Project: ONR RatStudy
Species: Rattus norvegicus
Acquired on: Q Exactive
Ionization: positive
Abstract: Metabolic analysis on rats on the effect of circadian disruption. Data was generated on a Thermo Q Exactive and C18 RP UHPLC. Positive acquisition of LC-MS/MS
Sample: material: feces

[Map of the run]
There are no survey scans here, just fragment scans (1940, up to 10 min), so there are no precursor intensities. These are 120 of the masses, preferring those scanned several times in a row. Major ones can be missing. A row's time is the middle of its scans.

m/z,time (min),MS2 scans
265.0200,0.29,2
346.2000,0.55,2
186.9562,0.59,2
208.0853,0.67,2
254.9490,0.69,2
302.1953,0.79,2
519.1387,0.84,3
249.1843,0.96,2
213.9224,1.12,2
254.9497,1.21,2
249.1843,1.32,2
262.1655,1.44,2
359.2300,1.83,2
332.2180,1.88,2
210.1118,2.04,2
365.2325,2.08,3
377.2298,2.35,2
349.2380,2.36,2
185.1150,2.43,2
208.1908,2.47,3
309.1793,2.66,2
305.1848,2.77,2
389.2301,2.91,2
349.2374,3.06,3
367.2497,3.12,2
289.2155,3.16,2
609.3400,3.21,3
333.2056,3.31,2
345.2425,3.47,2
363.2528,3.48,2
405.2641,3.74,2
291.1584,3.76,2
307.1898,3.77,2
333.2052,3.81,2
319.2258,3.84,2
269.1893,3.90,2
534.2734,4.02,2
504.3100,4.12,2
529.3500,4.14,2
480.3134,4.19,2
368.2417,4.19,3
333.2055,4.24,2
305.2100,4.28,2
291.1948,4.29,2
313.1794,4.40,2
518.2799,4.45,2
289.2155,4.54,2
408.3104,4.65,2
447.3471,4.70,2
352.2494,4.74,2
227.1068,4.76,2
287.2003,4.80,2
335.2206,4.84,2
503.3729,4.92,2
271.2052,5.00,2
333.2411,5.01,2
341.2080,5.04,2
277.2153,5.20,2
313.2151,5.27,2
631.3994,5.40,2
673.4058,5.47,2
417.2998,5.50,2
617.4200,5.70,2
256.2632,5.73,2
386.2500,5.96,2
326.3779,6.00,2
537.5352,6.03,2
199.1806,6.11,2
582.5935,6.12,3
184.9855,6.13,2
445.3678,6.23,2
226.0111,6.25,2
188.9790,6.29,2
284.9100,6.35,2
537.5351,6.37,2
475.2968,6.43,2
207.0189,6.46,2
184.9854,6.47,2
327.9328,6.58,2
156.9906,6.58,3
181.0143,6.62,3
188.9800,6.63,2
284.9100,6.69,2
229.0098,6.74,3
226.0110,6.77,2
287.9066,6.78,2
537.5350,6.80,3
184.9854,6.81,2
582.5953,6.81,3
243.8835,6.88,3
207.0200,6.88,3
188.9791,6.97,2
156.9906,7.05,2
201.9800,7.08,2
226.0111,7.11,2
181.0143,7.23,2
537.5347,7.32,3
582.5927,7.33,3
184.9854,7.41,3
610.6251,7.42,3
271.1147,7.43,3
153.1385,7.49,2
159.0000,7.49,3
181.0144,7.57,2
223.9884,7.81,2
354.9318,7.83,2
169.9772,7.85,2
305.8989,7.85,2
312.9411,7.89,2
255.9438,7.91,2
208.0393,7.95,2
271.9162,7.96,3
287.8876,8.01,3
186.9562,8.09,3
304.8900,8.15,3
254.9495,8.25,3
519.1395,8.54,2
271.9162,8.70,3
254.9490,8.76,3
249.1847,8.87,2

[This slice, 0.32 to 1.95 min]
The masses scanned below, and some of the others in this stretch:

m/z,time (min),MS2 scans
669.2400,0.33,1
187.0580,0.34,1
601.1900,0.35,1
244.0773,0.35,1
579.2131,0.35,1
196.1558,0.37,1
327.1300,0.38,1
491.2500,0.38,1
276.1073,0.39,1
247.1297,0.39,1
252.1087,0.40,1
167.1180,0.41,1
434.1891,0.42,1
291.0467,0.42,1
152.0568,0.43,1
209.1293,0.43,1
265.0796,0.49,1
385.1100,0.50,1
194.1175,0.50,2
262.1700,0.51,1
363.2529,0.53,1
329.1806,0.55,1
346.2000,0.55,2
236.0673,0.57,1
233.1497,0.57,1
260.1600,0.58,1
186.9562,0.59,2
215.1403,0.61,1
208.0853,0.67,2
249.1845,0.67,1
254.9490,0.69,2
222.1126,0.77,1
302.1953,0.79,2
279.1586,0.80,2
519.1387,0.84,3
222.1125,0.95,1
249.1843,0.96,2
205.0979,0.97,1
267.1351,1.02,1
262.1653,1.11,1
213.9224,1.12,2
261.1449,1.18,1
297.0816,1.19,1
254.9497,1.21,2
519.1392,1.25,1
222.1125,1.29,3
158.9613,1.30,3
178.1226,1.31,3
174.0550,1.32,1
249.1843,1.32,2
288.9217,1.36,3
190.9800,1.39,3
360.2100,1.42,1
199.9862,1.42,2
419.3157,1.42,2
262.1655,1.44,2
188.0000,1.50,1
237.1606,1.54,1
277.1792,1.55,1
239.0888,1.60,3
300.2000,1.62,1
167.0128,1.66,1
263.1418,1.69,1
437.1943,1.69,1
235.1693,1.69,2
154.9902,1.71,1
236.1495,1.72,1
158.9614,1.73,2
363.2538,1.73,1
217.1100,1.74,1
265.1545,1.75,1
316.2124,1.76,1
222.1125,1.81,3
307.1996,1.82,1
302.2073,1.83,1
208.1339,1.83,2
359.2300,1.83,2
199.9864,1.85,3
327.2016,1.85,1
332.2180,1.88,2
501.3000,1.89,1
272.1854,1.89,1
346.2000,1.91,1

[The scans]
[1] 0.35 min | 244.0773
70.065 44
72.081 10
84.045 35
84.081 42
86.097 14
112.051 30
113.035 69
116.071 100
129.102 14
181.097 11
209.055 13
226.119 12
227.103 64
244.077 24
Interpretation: Tentative composition C8H15NNaO6+. The call may need more than this one scan. (p = 0.61).
Peak formulas, by exact mass:
- 244.077 precursor
- 116.071 C5H10NO2+
- 86.097 C5H12N+
- 84.081 C5H10N+
- 84.045 C4H6NO+
- 72.081 C4H10N+
- 70.065 C4H8N+
Candidates for C8H15NO6 [M+Na]+, with the chance of each:
- CN(C=O)C1C(O)OC(CO)C(O)C1O 0.13
- N-acetylglucosamine, CC(=O)NC1C(O)OC(CO)C(O)C1O 0.05
- not listed 0.82

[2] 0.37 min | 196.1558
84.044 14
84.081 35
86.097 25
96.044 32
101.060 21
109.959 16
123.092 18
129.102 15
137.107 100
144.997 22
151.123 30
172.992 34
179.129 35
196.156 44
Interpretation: The ion is C9H18N5+. (p = 0.93).
Peak formulas, by exact mass:
- 196.156 precursor
- 179.129 C9H15N4+ loss of NH3
- 137.107 C8H13N2+ loss of CH5N3
- 123.092 C7H11N2+ loss of C2H7N3
- 86.097 C5H12N+
- 84.081 C5H10N+
Candidates for C9H17N5 [M+H]+, with the chance of each:
- 2-[4-(5-methyl-1H-imidazol-4-yl)butyl]guanidine, Cc1[nH]cnc1CCCCN=C(N)N 0.15
- N=C(N)NCCCCCc1cnc[nH]1 (in silico) 0.12
- not listed 0.73

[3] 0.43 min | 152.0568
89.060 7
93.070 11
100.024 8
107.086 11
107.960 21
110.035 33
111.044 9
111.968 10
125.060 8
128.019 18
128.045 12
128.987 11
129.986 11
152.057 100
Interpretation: Tentative composition C5H6N5O+.

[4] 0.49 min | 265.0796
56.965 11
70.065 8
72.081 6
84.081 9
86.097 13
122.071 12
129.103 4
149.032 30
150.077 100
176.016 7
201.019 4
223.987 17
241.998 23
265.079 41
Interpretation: Likely Thymidine, Cc1cn(C2CC(O)C(CO)O2)c(=O)[nH]c1=O (C10H14N2O5, [M+Na]+). (p = 0.79). Class: Pyrimidine nucleosides.
Peak formulas, by exact mass:
- 265.079 precursor
- 149.032 C5H6N2NaO2+
- 86.097 C5H12N+
- 84.081 C5H10N+
- 72.081 C4H10N+
- 70.065 C4H8N+
Candidates for C10H14N2O5 [M+Na]+, with the chance of each:
- Thymidine, Cc1cn(C2CC(O)C(CO)O2)c(=O)[nH]c1=O 0.79
- not listed 0.21

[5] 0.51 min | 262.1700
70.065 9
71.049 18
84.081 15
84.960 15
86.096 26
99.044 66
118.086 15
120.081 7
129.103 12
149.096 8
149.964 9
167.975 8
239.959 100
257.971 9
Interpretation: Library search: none. No formula scored well. Fragments with one fitting formula: 129.103 C6H13N2O+, 86.096 C5H12N+, 84.081 C5H10N+, 70.065 C4H8N+. Often a marker: 86.096 (leucine or isoleucine immonium), 84.081 (lysine or pipecolate immonium); isomers are possible.

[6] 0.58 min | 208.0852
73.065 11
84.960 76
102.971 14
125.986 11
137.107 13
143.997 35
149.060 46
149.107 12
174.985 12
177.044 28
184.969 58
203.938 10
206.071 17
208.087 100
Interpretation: Reads as calcium adduct ion (CaC6H18NO4+). (p = 0.54)

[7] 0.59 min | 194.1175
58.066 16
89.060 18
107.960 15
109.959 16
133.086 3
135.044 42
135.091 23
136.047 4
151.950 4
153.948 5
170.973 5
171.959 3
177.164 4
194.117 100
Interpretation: Likely formula C11H15NO2 ([M+H]+, ion C11H16NO2+). (p = 0.98).
Peak formulas, by exact mass:
- 194.117 precursor
- 135.044 C8H7O2+ loss of C3H9N
- 58.066 C3H8N+
Candidates for C11H15NO2 [M+H]+, with the chance of each:
- CNC(C)Cc1cccc(C(=O)O)c1 (in silico) 0.11
- 4-[2-(methylamino)propyl]benzoic acid, CNC(C)Cc1ccc(C(=O)O)cc1 0.06
- not listed 0.83

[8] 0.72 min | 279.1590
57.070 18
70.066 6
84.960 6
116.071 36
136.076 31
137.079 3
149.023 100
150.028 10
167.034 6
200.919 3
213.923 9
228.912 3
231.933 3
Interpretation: Likely formula C16H22O4 ([M+H]+, ion C16H23O4+). (p = 0.99). Class: Benzene and substituted derivatives.
Peak formulas, by exact mass:
- 167.034 C8H7O4+
- 149.023 C8H5O3+
- 57.070 C4H9+
Candidates for C16H22O4 [M+H]+, with the chance of each:
- Dibutyl phthalate, CCCCOC(=O)c1ccccc1C(=O)OCCCC 0.06
- Diisobutyl phthalate, CC(C)COC(=O)c1ccccc1C(=O)OCC(C)C 0.04
- MEHP, CCCCC(CC)COC(=O)c1ccccc1C(=O)O 0.04
- not listed 0.86

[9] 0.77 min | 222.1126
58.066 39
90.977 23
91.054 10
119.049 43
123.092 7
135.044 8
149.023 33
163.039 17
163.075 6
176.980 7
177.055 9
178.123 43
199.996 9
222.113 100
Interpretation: The ion is C12H16NO3+. (p = 1.00).
Peak formulas, by exact mass:
- 222.113 precursor
- 178.123 C11H16NO+ loss of CO2
- 177.055 C10H9O3+ loss of C2H7N
- 163.075 C10H11O2+ loss of C2H5NO
- 163.039 C9H7O3+ loss of C3H9N
- 149.023 C8H5O3+ loss of C4H11N
- 135.044 C8H7O2+ loss of C4H9NO
- 119.049 C8H7O+
- 91.054 C7H7+
- 58.066 C3H8N+
Candidates for C12H16NO3 [M]+, with the chance of each:
- C[N+](C)(C)CC(=O)c1ccc(C(=O)O)cc1 (in silico) 0.09
- C[N+](C)(C)C(C(=O)O)C(=O)c1ccccc1 (in silico) 0.07
- not listed 0.84

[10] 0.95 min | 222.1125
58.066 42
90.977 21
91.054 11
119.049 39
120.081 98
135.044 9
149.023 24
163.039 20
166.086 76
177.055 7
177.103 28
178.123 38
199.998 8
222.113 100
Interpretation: The ion is C12H16NO3+. (p = 1.00).
Peak formulas, by exact mass:
- 222.113 precursor
- 178.123 C11H16NO+ loss of CO2
- 177.055 C10H9O3+ loss of C2H7N
- 166.086 C9H12NO2+ loss of C3H4O
- 163.039 C9H7O3+ loss of C3H9N
- 149.023 C8H5O3+ loss of C4H11N
- 135.044 C8H7O2+ loss of C4H9NO
- 120.081 C8H10N+
- 119.049 C8H7O+
- 91.054 C7H7+
- 58.066 C3H8N+

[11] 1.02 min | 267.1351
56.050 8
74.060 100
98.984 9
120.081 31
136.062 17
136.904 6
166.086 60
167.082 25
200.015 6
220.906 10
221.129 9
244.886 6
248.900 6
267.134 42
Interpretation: Likely formula C13H18N2O4 ([M+H]+, ion C13H19N2O4+). (p = 0.96).
Peak formulas, by exact mass:
- 267.134 precursor
- 221.129 C12H17N2O2+ loss of CH2O2
- 167.082 C8H11N2O2+
- 166.086 C9H12NO2+
- 120.081 C8H10N+
- 74.060 C3H8NO+
- 56.050 C3H6N+
Candidates for C13H18N2O4 [M+H]+, with the chance of each:
- H-Thr-Phe-OH, CC(O)C(N)C(=O)NC(Cc1ccccc1)C(=O)O 0.21
- not listed 0.79

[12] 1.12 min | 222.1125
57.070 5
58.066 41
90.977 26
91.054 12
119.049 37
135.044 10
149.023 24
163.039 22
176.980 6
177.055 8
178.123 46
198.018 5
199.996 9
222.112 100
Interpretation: The ion is C12H16NO3+. (p = 1.00).
Peak formulas, by exact mass:
- 222.112 precursor
- 178.123 C11H16NO+ loss of CO2
- 177.055 C10H9O3+ loss of C2H7N
- 163.039 C9H7O3+ loss of C3H9N
- 149.023 C8H5O3+ loss of C4H11N
- 135.044 C8H7O2+ loss of C4H9NO
- 119.049 C8H7O+
- 91.054 C7H7+
- 58.066 C3H8N+
- 57.070 C4H9+
Candidates for C12H16NO3 [M]+, with the chance of each:
- C[N+](C)(C)CC(=O)c1ccc(C(=O)O)cc1 (in silico) 0.09
- C[N+](C)(C)C(C(=O)O)C(=O)c1ccccc1 (in silico) 0.07
- not listed 0.84

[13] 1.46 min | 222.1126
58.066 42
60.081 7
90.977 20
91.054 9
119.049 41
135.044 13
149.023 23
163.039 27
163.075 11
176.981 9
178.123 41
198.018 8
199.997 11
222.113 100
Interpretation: The ion is C12H16NO3+. (p = 1.00).
Peak formulas, by exact mass:
- 222.113 precursor
- 178.123 C11H16NO+ loss of CO2
- 163.075 C10H11O2+ loss of C2H5NO
- 163.039 C9H7O3+ loss of C3H9N
- 149.023 C8H5O3+ loss of C4H11N
- 135.044 C8H7O2+ loss of C4H9NO
- 119.049 C8H7O+
- 91.054 C7H7+
- 60.081 C3H10N+
- 58.066 C3H8N+
Candidates for C12H16NO3 [M]+, with the chance of each:
- C[N+](C)(C)CC(=O)c1ccc(C(=O)O)cc1 (in silico) 0.09
- C[N+](C)(C)C(C(=O)O)C(=O)c1ccccc1 (in silico) 0.07
- not listed 0.84

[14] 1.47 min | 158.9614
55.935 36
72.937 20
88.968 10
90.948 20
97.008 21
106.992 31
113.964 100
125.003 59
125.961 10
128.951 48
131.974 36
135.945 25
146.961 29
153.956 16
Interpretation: Likely salt cluster ion. (p = 0.80)

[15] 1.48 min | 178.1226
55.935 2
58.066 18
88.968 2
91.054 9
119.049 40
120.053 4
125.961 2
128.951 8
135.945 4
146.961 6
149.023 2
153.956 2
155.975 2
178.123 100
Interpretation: [M]+ of C11H16NO; a weak lead is trimethyl(phenacyl)azanium, C[N+](C)(C)CC(=O)c1ccccc1 or something close to it. (p = 0.51).
Peak formulas, by exact mass:
- 178.123 precursor
- 119.049 C8H7O+ loss of C3H9N
- 91.054 C7H7+ loss of C4H9NO
- 58.066 C3H8N+
Candidates for C11H16NO [M]+, with the chance of each:
- trimethyl(phenacyl)azanium, C[N+](C)(C)CC(=O)c1ccccc1 0.37
- not listed 0.63

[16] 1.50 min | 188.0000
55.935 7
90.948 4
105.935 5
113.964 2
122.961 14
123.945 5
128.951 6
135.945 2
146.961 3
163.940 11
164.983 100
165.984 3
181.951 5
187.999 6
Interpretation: Likely inorganic or metal-containing ion. (p = 0.80)

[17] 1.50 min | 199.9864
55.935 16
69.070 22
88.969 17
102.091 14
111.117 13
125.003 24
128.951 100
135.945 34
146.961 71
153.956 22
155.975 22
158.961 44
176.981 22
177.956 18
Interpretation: Likely inorganic or metal-containing ion. (p = 0.80)

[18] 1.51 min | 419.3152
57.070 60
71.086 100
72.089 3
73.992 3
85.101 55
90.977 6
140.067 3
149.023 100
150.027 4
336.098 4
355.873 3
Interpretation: Likely formula C26H42O4 ([M+H]+, ion C26H43O4+). (p = 0.98). Class: Benzene and substituted derivatives.
Peak formulas, by exact mass:
- 149.023 C8H5O3+
- 85.101 C6H13+
- 71.086 C5H11+
- 57.070 C4H9+

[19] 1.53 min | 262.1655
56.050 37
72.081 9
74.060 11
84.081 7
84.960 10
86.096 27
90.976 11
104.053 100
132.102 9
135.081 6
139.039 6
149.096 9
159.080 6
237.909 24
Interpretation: Tentative composition C12H24NO5+. A better scan would help confirm this. Much of the strong signal is not assigned to this ion.

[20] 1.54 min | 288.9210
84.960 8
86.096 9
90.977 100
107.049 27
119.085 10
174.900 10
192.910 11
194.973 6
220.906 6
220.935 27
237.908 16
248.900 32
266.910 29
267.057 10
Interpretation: Likely inorganic or metal-containing ion. A better scan would help confirm this. (p = 0.78)

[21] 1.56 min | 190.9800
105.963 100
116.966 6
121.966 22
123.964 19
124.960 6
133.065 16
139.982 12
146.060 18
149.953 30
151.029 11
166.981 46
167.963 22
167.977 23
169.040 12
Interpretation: Likely inorganic or metal-containing ion. (p = 0.80)

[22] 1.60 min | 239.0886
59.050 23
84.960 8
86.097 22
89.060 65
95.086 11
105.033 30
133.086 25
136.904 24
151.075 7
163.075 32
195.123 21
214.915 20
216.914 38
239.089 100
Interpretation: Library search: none. No formula scored well. Fragments with one fitting formula: 95.086 C7H11+, 89.060 C4H9O2+, 86.097 C5H12N+, 59.050 C3H7O+. Often a marker: 89.060 (polyethylene glycol unit), 86.097 (leucine or isoleucine immonium); isomers are possible.

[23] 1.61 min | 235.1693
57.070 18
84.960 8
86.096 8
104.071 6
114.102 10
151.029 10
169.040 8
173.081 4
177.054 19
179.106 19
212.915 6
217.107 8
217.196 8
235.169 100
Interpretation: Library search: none. No formula scored well. Neutral losses: C4H8 to 179.106. Fragments with one fitting formula: 86.096 C5H12N+, 57.070 C4H9+. Often a marker: 86.096 (leucine or isoleucine immonium); isomers are possible.

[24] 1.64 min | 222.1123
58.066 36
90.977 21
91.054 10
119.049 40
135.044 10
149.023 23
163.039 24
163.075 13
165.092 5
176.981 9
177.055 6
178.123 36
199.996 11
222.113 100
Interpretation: The ion is C12H16NO3+. (p = 1.00).
Peak formulas, by exact mass:
- 222.113 precursor
- 178.123 C11H16NO+ loss of CO2
- 177.055 C10H9O3+ loss of C2H7N
- 165.092 C10H13O2+ loss of C2H3NO
- 163.075 C10H11O2+ loss of C2H5NO
- 163.039 C9H7O3+ loss of C3H9N
- 149.023 C8H5O3+ loss of C4H11N
- 135.044 C8H7O2+ loss of C4H9NO
- 119.049 C8H7O+
- 91.054 C7H7+
- 58.066 C3H8N+
Candidates for C12H16NO3 [M]+, with the chance of each:
- C[N+](C)(C)CC(=O)c1ccc(C(=O)O)cc1 (in silico) 0.09
- C[N+](C)(C)C(C(=O)O)C(=O)c1ccccc1 (in silico) 0.07
- not listed 0.84

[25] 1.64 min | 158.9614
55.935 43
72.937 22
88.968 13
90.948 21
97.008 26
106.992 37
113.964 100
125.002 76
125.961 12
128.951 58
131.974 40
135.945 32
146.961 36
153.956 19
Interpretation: Likely salt cluster ion. (p = 0.80)

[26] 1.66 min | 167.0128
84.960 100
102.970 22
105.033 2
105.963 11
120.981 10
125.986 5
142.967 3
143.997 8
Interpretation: Likely inorganic or metal-containing ion. (p = 0.80)

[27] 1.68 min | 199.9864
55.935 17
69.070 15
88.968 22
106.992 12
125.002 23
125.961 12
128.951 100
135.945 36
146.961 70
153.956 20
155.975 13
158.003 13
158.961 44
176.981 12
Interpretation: Likely inorganic or metal-containing ion. (p = 0.80)

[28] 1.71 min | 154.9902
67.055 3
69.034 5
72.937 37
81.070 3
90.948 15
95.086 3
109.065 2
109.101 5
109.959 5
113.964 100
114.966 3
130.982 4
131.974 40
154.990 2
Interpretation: Likely inorganic or metal-containing ion. (p = 0.80)

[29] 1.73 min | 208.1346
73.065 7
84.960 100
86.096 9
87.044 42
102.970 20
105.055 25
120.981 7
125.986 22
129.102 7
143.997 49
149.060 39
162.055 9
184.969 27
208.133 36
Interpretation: Tentative composition C12H18NO2+. Much of the strong signal is not assigned to this ion.

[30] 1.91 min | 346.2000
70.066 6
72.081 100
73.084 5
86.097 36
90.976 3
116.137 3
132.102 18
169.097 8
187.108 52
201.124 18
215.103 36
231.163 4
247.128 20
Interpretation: Likely formula C15H27N3O6 ([M+H]+, ion C15H28N3O6+). A better scan would help confirm this. (p = 0.75).
Peak formulas, by exact mass:
- 247.128 C10H19N2O5+ loss of C5H9NO
- 215.103 C9H15N2O4+
- 201.124 C9H17N2O3+
- 187.108 C8H15N2O3+
- 169.097 C8H13N2O2+
- 132.102 C6H14NO2+
- 86.097 C5H12N+
- 72.081 C4H10N+
- 70.066 C4H8N+
Candidates for C15H27N3O6 [M+H]+, with the chance of each:
- Val-Asp-Ile, CCC(C)C(NC(=O)C(CC(=O)O)NC(=O)C(N)C(C)C)C(=O)O 0.07
- Val-Asp-Leu, CC(C)CC(NC(=O)C(CC(=O)O)NC(=O)C(N)C(C)C)C(=O)O 0.05
- not listed 0.88

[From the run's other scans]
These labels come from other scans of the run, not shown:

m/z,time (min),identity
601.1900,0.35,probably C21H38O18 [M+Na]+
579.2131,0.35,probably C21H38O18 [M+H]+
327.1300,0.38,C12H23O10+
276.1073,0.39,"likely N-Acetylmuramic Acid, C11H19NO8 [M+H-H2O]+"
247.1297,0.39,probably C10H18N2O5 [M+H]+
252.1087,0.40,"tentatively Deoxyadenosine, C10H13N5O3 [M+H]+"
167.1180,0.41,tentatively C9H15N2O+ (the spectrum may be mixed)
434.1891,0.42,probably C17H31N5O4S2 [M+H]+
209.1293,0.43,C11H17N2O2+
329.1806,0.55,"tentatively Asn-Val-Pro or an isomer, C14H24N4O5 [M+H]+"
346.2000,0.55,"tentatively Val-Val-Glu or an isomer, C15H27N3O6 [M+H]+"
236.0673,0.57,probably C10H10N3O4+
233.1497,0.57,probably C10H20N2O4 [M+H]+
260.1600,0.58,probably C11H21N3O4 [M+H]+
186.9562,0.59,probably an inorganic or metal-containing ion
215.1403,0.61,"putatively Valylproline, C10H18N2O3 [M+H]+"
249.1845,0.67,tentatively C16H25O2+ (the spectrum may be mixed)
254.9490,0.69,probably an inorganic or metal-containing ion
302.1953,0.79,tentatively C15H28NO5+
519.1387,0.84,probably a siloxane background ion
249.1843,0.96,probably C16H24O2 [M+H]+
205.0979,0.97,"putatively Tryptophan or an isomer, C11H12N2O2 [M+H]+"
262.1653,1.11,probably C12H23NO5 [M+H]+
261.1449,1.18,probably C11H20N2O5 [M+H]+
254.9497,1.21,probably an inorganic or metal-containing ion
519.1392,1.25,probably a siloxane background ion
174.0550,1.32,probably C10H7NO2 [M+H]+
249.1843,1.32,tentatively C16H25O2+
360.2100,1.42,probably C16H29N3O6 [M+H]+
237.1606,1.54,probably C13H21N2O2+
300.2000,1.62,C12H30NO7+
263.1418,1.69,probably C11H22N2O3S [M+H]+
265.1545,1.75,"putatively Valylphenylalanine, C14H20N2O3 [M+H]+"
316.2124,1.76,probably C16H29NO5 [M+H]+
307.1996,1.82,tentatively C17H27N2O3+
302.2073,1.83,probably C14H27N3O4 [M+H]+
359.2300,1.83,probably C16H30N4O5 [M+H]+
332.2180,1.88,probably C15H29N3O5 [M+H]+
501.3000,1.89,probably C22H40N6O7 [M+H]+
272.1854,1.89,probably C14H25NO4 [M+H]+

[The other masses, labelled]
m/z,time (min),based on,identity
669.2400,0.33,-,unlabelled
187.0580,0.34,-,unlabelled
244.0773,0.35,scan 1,tentatively C8H15NNaO6+
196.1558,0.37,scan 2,C9H18N5+
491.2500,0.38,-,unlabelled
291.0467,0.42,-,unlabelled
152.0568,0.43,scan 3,tentatively C5H6N5O+
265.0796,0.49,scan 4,"likely Thymidine, C10H14N2O5 [M+Na]+"
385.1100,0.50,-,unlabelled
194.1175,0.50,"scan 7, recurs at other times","probably C11H15NO2 [M+H]+ (perhaps background, or a peak's tail)"
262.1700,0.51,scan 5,unlabelled
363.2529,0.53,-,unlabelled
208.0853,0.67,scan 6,probably a calcium adduct ion
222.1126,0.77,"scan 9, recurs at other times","C12H16NO3+ (perhaps background, or a peak's tail)"
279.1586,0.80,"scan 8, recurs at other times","probably C16H22O4 [M+H]+ (perhaps background, or a peak's tail)"
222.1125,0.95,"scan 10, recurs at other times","C12H16NO3+ (perhaps background, or a peak's tail)"
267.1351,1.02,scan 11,probably C13H18N2O4 [M+H]+
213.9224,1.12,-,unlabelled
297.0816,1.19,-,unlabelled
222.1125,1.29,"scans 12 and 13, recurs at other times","C12H16NO3+ (perhaps background, or a peak's tail)"
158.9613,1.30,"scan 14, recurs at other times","probably a salt cluster ion (perhaps background, or a peak's tail)"
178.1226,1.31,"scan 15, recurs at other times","tentatively trimethyl(phenacyl)azanium or an isomer, C11H16NO [M]+ (perhaps background, or a peak's tail)"
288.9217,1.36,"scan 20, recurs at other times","probably an inorganic or metal-containing ion (perhaps background, or a peak's tail)"
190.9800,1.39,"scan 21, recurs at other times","probably an inorganic or metal-containing ion (perhaps background, or a peak's tail)"
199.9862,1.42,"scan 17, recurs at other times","probably an inorganic or metal-containing ion (perhaps background, or a peak's tail)"
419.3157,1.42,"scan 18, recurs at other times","probably C26H42O4 [M+H]+ (perhaps background, or a peak's tail)"
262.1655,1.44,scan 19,tentatively C12H24NO5+ (the spectrum may be mixed)
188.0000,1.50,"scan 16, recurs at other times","probably an inorganic or metal-containing ion (perhaps background, or a peak's tail)"
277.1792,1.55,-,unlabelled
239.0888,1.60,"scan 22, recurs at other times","unlabelled (perhaps background, or a peak's tail)"
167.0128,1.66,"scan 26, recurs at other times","probably an inorganic or metal-containing ion (perhaps background, or a peak's tail)"
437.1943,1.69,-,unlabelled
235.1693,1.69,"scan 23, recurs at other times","unlabelled (perhaps background, or a peak's tail)"
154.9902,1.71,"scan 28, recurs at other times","probably an inorganic or metal-containing ion (perhaps background, or a peak's tail)"
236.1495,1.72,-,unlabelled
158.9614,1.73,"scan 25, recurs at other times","probably a salt cluster ion (perhaps background, or a peak's tail)"
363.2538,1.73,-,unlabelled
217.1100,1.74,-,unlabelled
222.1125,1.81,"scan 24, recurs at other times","C12H16NO3+ (perhaps background, or a peak's tail)"
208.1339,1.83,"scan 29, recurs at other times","tentatively C12H18NO2+ (the spectrum may be mixed) (perhaps background, or a peak's tail)"
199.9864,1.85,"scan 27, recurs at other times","probably an inorganic or metal-containing ion (perhaps background, or a peak's tail)"
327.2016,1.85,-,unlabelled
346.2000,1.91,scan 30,probably C15H27N3O6 [M+H]+